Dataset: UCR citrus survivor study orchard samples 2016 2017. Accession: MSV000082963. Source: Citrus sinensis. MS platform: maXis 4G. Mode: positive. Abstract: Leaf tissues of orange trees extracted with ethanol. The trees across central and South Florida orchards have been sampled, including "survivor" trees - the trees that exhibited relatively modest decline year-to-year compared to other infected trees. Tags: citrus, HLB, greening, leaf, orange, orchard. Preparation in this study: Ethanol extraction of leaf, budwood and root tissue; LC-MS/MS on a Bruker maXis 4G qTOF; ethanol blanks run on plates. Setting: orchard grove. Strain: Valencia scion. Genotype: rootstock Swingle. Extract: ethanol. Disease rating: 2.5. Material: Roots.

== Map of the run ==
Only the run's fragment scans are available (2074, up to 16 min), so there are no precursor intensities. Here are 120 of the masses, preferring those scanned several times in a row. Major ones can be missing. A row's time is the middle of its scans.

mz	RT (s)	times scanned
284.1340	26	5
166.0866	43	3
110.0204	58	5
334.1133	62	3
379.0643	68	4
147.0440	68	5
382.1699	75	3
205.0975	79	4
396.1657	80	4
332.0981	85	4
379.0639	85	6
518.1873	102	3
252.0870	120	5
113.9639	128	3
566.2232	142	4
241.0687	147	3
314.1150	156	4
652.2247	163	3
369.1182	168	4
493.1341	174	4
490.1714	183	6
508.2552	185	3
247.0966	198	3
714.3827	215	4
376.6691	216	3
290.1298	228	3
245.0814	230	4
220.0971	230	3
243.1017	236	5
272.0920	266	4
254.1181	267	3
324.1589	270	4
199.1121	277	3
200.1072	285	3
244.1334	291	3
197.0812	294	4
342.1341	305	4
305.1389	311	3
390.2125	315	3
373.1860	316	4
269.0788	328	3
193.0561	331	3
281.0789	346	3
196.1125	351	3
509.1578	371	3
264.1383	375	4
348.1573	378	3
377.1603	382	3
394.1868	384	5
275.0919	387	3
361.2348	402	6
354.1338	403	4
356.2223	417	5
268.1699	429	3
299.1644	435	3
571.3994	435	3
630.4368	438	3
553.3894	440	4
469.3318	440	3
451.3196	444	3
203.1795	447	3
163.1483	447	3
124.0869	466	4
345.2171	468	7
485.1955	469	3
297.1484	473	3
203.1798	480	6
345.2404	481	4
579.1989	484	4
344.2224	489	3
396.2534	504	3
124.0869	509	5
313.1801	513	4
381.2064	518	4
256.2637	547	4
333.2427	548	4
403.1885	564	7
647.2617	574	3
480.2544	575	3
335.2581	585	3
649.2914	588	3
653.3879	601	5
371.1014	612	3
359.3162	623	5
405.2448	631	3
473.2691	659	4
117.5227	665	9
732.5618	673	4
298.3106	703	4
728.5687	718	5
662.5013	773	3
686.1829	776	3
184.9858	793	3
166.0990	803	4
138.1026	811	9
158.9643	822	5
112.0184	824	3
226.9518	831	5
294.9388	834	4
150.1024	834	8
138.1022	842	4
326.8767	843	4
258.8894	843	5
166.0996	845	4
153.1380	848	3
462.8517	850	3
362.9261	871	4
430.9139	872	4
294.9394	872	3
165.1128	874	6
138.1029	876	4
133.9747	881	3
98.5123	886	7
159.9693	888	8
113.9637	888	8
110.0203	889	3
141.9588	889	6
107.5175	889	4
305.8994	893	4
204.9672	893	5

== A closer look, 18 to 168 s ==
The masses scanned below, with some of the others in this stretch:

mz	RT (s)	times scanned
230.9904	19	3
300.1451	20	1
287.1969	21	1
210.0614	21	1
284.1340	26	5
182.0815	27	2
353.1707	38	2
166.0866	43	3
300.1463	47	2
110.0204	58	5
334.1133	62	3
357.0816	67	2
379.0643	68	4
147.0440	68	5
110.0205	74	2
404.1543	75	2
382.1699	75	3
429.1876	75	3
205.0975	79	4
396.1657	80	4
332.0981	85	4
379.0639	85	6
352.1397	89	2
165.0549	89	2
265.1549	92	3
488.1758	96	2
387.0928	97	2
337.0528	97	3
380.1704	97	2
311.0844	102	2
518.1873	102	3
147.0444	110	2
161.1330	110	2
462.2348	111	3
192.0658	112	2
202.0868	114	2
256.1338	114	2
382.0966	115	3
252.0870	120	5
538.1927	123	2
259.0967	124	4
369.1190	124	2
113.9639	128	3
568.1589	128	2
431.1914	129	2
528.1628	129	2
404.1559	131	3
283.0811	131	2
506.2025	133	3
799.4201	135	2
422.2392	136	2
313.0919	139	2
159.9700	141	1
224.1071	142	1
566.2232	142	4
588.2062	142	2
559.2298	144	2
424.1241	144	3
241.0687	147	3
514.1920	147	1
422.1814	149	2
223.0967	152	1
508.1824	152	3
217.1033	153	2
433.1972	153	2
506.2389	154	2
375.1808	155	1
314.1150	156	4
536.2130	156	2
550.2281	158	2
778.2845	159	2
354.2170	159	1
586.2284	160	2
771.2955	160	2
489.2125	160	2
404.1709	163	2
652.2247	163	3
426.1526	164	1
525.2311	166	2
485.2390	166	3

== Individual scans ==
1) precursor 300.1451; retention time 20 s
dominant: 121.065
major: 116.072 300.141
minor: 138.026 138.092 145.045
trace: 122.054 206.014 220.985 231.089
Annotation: C14H22NO6+; most likely C14H21NO6 as [M+H]+. No structure assigned. This scan alone may not settle the call. Confidence 0.92.
Chance of each structure for C14H21NO6 [M+H]+:
NCCc1ccc(OC2OC(CO)C(O)C(O)C2O)cc1 (in silico) 13%
not listed 87%
Peak formulas, by exact mass:
116.072 C5H10NO2+
121.065 C8H9O+
138.092 C8H12NO+
300.141 precursor

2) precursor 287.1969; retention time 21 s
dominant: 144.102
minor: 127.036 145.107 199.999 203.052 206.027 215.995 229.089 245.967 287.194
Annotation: Best ion formula, uncertain: C14H27N2O4+. This scan alone may not settle the call. Confidence 0.79.
Peak formulas, by exact mass:
144.102 C7H14NO2+
287.194 precursor

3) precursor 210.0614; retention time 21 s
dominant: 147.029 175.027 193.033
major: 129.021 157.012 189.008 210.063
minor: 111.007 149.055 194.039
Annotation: Composition C6H12NO7+; not identified further.

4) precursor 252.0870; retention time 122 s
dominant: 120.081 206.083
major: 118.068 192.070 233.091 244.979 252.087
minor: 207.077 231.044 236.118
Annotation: Best ion formula, uncertain: C12H14NO5+. Some main peaks are unassigned, so the spectrum may be mixed.

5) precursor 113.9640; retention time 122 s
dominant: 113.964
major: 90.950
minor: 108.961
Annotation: Reads as iron adduct ion (FeC2H4NO+). This scan alone may not settle the call. Confidence 0.94.

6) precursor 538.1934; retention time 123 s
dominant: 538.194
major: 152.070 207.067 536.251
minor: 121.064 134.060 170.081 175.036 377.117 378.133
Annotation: C25H32NO12+; most likely C25H31NO12 as [M+H]+. No structure assigned. This scan alone may not settle the call. Confidence 0.92.
Chance of each structure for C25H31NO12 [M+H]+:
COc1cc(C=CC(=O)OCC2OC(OCc3cnc(C)c(O)c3CO)C(O)C(O)C2O)cc(OC)c1O (in silico) 16%
not listed 84%
Peak formulas, by exact mass:
121.064 C8H9O+
134.060 C8H8NO+
152.070 C8H10NO2+
170.081 C8H12NO3+
207.067 C11H11O4+
378.133 C22H20NO5+
538.194 precursor

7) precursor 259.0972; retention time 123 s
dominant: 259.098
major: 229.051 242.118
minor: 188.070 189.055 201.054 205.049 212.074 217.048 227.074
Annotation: C15H15O4+; most likely C15H14O4 as [M+H]+. No structure assigned.

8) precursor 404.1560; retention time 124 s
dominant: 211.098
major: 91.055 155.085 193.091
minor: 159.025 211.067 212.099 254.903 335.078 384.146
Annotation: Best ion formula, uncertain: C17H26NO10+. Confidence 0.58.
Peak formulas, by exact mass:
91.055 C7H7+
155.085 C12H11+
211.098 C11H15O4+

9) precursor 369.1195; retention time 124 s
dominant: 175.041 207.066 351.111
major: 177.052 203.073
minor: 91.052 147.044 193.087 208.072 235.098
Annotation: Best ion formula, uncertain: C17H21O9+. Confidence 0.60.
Peak formulas, by exact mass:
147.044 C9H7O2+
193.087 C11H13O3+
207.066 C11H11O4+
235.098 C13H15O4+
351.111 C17H19O8+ (loss of H2O)

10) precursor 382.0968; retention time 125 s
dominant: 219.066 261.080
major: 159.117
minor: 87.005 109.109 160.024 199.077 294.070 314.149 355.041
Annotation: Best ion formula, uncertain: C17H20NO7S+. This scan alone may not settle the call. Confidence 0.75.
Peak formulas, by exact mass:
159.117 C12H15+
160.024 C5H6NO5+
199.077 C13H11O2+
219.066 C12H11O4+
261.080 C11H17O5S+

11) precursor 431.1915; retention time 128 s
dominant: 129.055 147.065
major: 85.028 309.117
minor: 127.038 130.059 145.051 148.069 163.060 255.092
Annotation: [M+H]+ of C20H30O10; probably 2-Phenylethyl D-rutinoside, CC1OC(OCC2OC(OCCc3ccccc3)C(O)C(O)C2O)C(O)C(O)C1O or a near isomer. Confidence 0.70. Class: Organooxygen compounds.
Chance of each structure for C20H30O10 [M+H]+:
2-Phenylethyl D-rutinoside, CC1OC(OCC2OC(OCCc3ccccc3)C(O)C(O)C2O)C(O)C(O)C1O 18%
not listed 82%
Peak formulas, by exact mass:
85.028 C4H5O2+
127.038 C6H7O3+
129.055 C6H9O3+
145.051 C6H9O4+
147.065 C6H11O4+
163.060 C6H11O5+
309.117 C12H21O9+

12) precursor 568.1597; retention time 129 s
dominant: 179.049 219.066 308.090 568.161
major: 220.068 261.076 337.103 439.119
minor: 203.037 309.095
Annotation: C24H30N3O11S+; most likely C24H29N3O11S as [M+H]+. No structure assigned. Confidence 0.78. Class: Carboxylic acids and derivatives. This scan alone may not settle the call.
Chance of each structure for C24H29N3O11S [M+H]+:
COc1cc2oc(=O)ccc2cc1C(SCC(NC(=O)CCC(N)C(=O)O)C(=O)NCC(=O)O)C(O)C(C)=O 8%
CC1(C)Oc2cc(O)c3ccc(=O)oc3c2C(SCC(NC(=O)CCC(N)C(=O)O)C(=O)NCC(=O)O)C1O (in silico) 6%
not listed 86%
Peak formulas, by exact mass:
203.037 C8H11O4S+
219.066 C12H11O4+
439.119 C19H23N2O8S+
568.161 precursor

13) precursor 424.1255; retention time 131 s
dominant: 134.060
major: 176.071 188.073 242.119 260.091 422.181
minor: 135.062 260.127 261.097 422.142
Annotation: Best ion formula, uncertain: C19H22NO10+. Confidence 0.66.
Peak formulas, by exact mass:
134.060 C8H8NO+
176.071 C10H10NO2+
242.119 C15H16NO2+
260.091 C14H14NO4+
260.127 C15H18NO3+

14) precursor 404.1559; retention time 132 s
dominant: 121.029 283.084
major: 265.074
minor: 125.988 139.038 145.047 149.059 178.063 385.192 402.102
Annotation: Best ion formula, uncertain: C17H26NO10+. This scan alone may not settle the call. Confidence 0.69.
Peak formulas, by exact mass:
121.029 C7H5O2+
139.038 C7H7O3+
149.059 C9H9O2+

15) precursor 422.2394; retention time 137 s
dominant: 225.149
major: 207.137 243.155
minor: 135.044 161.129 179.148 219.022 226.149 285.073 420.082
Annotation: Composition C19H36NO9+; not identified further. This scan alone may not settle the call.

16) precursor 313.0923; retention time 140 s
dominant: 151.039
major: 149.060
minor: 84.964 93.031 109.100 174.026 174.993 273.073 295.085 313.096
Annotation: C14H17O8+; most likely C14H16O8 as [M+H]+. No structure assigned. This scan alone may not settle the call. Confidence 0.70.
Peak formulas, by exact mass:
109.100 C8H13+
149.060 C9H9O2+
151.039 C8H7O3+

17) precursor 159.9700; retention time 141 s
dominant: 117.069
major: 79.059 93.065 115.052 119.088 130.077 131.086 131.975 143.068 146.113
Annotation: Neutral losses: CO to 131.975. Formula: undetermined. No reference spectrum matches.

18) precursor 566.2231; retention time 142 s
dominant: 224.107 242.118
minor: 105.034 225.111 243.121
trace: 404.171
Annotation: C27H36NO12+; most likely C27H35NO12 as [M+H]+. No structure assigned. Confidence 0.90.
Peak formulas, by exact mass:
105.034 C7H5O+
224.107 C15H14NO+
242.118 C15H16NO2+

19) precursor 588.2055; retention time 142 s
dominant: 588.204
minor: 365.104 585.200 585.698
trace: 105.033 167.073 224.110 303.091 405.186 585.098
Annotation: Appears at about the same time as scan 18, and the two masses fit one molecule, C27H35NO12, as [M+H]+ there and [M+Na]+ here. So this ion is probably C27H35NNaO12+.

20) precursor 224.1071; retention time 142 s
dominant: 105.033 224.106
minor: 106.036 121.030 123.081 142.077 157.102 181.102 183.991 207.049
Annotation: Best ion formula, uncertain: C15H14NO+. Confidence 0.83.
Peak formulas, by exact mass:
105.033 C7H5O+
157.102 C12H13+ (loss of C3HNO)
181.102 C14H13+ (loss of HNCO)
224.106 precursor

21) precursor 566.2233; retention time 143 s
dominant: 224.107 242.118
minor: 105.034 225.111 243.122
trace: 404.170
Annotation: C27H36NO12+; most likely C27H35NO12 as [M+H]+. No structure assigned. Confidence 0.90.
Peak formulas, by exact mass:
105.034 C7H5O+
224.107 C15H14NO+
242.118 C15H16NO2+

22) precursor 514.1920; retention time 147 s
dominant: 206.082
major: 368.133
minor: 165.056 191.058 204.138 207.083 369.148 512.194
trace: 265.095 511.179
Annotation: C23H32NO12+; most likely C23H31NO12 as [M+H]+. No structure assigned. Confidence 0.90. Class: Quinolines and derivatives. This scan alone may not settle the call.
Chance of each structure for C23H31NO12 [M+H]+:
COc1cc(=O)n(C)c2c(OC3OC(COC4OC(C)C(O)C(O)C4O)C(O)C(O)C3O)cccc12 (in silico) 13%
not listed 87%
Peak formulas, by exact mass:
165.056 C9H9O3+
204.138 C13H18NO+
206.082 C11H12NO3+
368.133 C17H22NO8+

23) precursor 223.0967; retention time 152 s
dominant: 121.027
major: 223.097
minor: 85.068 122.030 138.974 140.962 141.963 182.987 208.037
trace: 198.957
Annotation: C12H15O4+; most likely C12H14O4 as [M+H]+. No structure assigned. Confidence 0.83. Class: Benzene and substituted derivatives. This scan alone may not settle the call.
Peak formulas, by exact mass:
121.027 C7H5O2+
223.097 precursor

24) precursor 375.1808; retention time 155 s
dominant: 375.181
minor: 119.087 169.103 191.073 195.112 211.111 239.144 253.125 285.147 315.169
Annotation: Best ion formula, uncertain: C21H27O6+.

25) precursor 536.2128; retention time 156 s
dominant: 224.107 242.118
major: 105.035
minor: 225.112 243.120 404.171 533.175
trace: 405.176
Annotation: Best ion formula, uncertain: C26H34NO11+. Confidence 0.68.
Peak formulas, by exact mass:
105.035 C7H5O+
224.107 C15H14NO+
242.118 C15H16NO2+
404.171 C21H26NO7+

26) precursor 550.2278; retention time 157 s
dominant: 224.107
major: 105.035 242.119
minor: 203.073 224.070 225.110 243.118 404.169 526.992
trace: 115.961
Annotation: Best ion formula, uncertain: C27H36NO11+. This scan alone may not settle the call. Confidence 0.80.
Peak formulas, by exact mass:
105.035 C7H5O+
224.070 C14H10NO2+
224.107 C15H14NO+
242.119 C15H16NO2+
243.118 C19H15+
404.169 C21H26NO7+

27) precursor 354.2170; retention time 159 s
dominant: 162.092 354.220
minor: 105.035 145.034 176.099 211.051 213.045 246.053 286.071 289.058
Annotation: C21H28N3O2+; most likely C21H27N3O2 as [M+H]+. No structure assigned. This scan alone may not settle the call. Confidence 0.78.
Chance of each structure for C21H27N3O2 [M+H]+:
N-[4-[3-aminopropyl(benzoyl)amino]butyl]benzamide, NCCCN(CCCCNC(=O)c1ccccc1)C(=O)c1ccccc1 21%
N-[4-(3-benzamidopropylamino)butyl]benzamide, O=C(NCCCCNCCCNC(=O)c1ccccc1)c1ccccc1 5%
not listed 74%
Peak formulas, by exact mass:
105.035 C7H5O+
162.092 C10H12NO+
211.051 C12H7N2O2+
354.220 precursor

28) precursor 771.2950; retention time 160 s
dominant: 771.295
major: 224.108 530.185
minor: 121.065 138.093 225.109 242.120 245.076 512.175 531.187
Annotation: By mass alone: 138.093 C8H12NO+. Formula: undetermined. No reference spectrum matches.

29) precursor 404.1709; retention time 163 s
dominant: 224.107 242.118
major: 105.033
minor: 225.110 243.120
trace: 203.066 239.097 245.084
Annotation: [M+H]+ of C21H25NO7; a weak lead is O=C(NCC(OC1OC(CO)C(O)C(O)C1O)c1ccccc1)c1ccccc1 or something close to it. Confidence 0.67.
Peak formulas, by exact mass:
105.033 C7H5O+
224.107 C15H14NO+
242.118 C15H16NO2+

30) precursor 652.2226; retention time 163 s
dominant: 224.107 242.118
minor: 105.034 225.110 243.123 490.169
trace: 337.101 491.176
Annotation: Best ion formula, uncertain: C30H38NO15+. Confidence 0.57.
Peak formulas, by exact mass:
105.034 C7H5O+
224.107 C15H14NO+
242.118 C15H16NO2+
491.176 C21H31O13+

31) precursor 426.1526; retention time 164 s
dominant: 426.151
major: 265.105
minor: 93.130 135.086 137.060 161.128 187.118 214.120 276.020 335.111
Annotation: Appears at about the same time as scan 29, and together they fit one molecule, C21H25NO7, as [M+H]+ there and [M+Na]+ here. So this ion is probably C21H25NNaO7+.
Peak formulas, by exact mass:
137.060 C8H9O2+
214.120 C12H17NNaO+
426.151 precursor

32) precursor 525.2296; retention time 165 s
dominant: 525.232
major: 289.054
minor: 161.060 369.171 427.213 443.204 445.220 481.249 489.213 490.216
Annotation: Best ion formula, uncertain: C24H38NaO11+. This scan alone may not settle the call. Confidence 0.82.
Peak formulas, by exact mass:
161.060 C10H9O2+
369.171 C22H25O5+
445.220 C23H34NaO7+ (loss of CH4O4)
525.232 precursor

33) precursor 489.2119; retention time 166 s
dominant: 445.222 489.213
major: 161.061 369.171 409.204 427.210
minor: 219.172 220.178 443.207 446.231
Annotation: Best ion formula, uncertain: C26H33O9+. Confidence 0.85.
Chance of each structure for C26H32O9 [M+H]+:
Limonoate A-ring-lactone, CC1(C)OC2CC(=O)OCC23C1CC(=O)C1(C)C3CCC(C)(C(O)c2ccoc2)C12OC2C(=O)O 29%
Ichangin, CC(C)(O)C1CC(=O)C2(C)C(CCC3(C)C(c4ccoc4)OC(=O)C4OC432)C12COC(=O)CC2O 7%
isolimonoic acid, CC1(C)OCC2(C(O)CC(=O)O)C1CC(=O)C1(C)C2CCC2(C)C(c3ccoc3)OC(=O)C3OC321 4%
COCC1OC(C)(C)C2CC(=O)C3(C)C(CCC4(C(=O)O)C(c5ccoc5)OC(=O)C5OC534)C12C (in silico) 3%
not listed 57%
Peak formulas, by exact mass:
161.061 C10H9O2+
369.171 C22H25O5+
409.204 C25H29O5+ (loss of CH4O4)
427.210 C25H31O6+ (loss of CH2O3)
443.207 C25H31O7+ (loss of CH2O2)
445.222 C25H33O7+ (loss of CO2)
489.213 precursor

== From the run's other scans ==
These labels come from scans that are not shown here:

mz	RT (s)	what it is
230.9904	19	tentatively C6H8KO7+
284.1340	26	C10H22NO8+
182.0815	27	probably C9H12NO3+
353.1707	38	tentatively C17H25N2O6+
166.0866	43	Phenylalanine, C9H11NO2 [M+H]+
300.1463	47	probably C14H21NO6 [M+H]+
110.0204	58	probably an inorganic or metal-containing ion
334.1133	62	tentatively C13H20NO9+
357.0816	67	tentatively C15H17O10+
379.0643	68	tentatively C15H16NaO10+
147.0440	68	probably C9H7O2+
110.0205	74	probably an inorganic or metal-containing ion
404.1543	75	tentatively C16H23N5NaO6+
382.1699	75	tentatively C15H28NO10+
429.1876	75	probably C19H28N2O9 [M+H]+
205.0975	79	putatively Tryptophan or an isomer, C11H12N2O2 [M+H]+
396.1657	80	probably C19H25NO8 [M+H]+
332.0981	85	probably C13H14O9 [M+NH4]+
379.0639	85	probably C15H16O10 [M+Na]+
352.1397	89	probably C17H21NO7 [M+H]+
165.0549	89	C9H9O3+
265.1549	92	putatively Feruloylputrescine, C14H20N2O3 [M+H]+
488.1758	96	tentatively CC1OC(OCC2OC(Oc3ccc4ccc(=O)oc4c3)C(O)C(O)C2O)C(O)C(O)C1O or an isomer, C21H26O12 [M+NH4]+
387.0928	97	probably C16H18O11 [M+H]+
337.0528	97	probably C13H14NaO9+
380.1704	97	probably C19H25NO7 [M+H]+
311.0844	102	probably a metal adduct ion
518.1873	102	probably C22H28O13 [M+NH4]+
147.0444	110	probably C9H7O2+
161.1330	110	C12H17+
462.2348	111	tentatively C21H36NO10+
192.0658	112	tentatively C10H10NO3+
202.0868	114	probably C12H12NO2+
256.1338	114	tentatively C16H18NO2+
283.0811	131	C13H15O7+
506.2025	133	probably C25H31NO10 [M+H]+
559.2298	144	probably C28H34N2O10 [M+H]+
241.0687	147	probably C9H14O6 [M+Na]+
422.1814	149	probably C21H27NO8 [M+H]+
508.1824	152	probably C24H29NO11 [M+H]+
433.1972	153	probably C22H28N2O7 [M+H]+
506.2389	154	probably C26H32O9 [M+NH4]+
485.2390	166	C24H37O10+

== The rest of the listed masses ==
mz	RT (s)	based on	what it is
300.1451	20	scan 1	probably C14H21NO6 [M+H]+
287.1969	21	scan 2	tentatively C14H27N2O4+
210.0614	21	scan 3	probably C6H12NO7+
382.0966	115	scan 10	tentatively C17H20NO7S+
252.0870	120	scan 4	tentatively C12H14NO5+ (the spectrum may be mixed)
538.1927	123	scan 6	probably C25H31NO12 [M+H]+
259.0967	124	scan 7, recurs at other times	probably C15H14O4 [M+H]+ (perhaps background, or a peak's tail)
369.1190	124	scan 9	tentatively C17H21O9+
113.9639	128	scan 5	probably an iron adduct ion
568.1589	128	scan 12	probably C24H29N3O11S [M+H]+
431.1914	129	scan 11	likely 2-Phenylethyl D-rutinoside or an isomer, C20H30O10 [M+H]+
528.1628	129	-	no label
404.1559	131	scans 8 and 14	tentatively C17H26NO10+
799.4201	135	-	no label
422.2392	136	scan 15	probably C19H36NO9+
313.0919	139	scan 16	probably C14H16O8 [M+H]+
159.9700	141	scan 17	no label
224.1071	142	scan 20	tentatively C15H14NO+
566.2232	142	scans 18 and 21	probably C27H35NO12 [M+H]+
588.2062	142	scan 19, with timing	probably [M+Na]+ of the molecule that gives 566.2232 (C27H35NO12)
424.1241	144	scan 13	tentatively C19H22NO10+
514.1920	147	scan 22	probably C23H31NO12 [M+H]+
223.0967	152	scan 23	probably C12H14O4 [M+H]+
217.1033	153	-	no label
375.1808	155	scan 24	tentatively C21H27O6+
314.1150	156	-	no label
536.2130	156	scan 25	tentatively C26H34NO11+
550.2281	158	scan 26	tentatively C27H36NO11+
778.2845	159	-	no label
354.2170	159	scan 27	probably C21H27N3O2 [M+H]+
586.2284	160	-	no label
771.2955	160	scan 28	no label
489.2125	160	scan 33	tentatively C26H33O9+
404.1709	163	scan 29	tentatively O=C(NCC(OC1OC(CO)C(O)C(O)C1O)c1ccccc1)c1ccccc1 or an isomer, C21H25NO7 [M+H]+
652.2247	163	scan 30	tentatively C30H38NO15+
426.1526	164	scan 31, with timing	probably [M+Na]+ of the molecule that gives 404.1709 (C21H25NO7)
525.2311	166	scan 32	tentatively C24H38NaO11+

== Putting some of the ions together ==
- At 142 s, 2 masses probably come from one molecule, C27H35NO12: 566.2232 [M+H]+ and 588.2062 [M+Na]+.
- At 163 s, 2 masses probably come from one molecule, tentatively O=C(NCC(OC1OC(CO)C(O)C(O)C1O)c1ccccc1)c1ccccc1 or an isomer (C21H25NO7): 404.1709 [M+H]+ and 426.1526 [M+Na]+.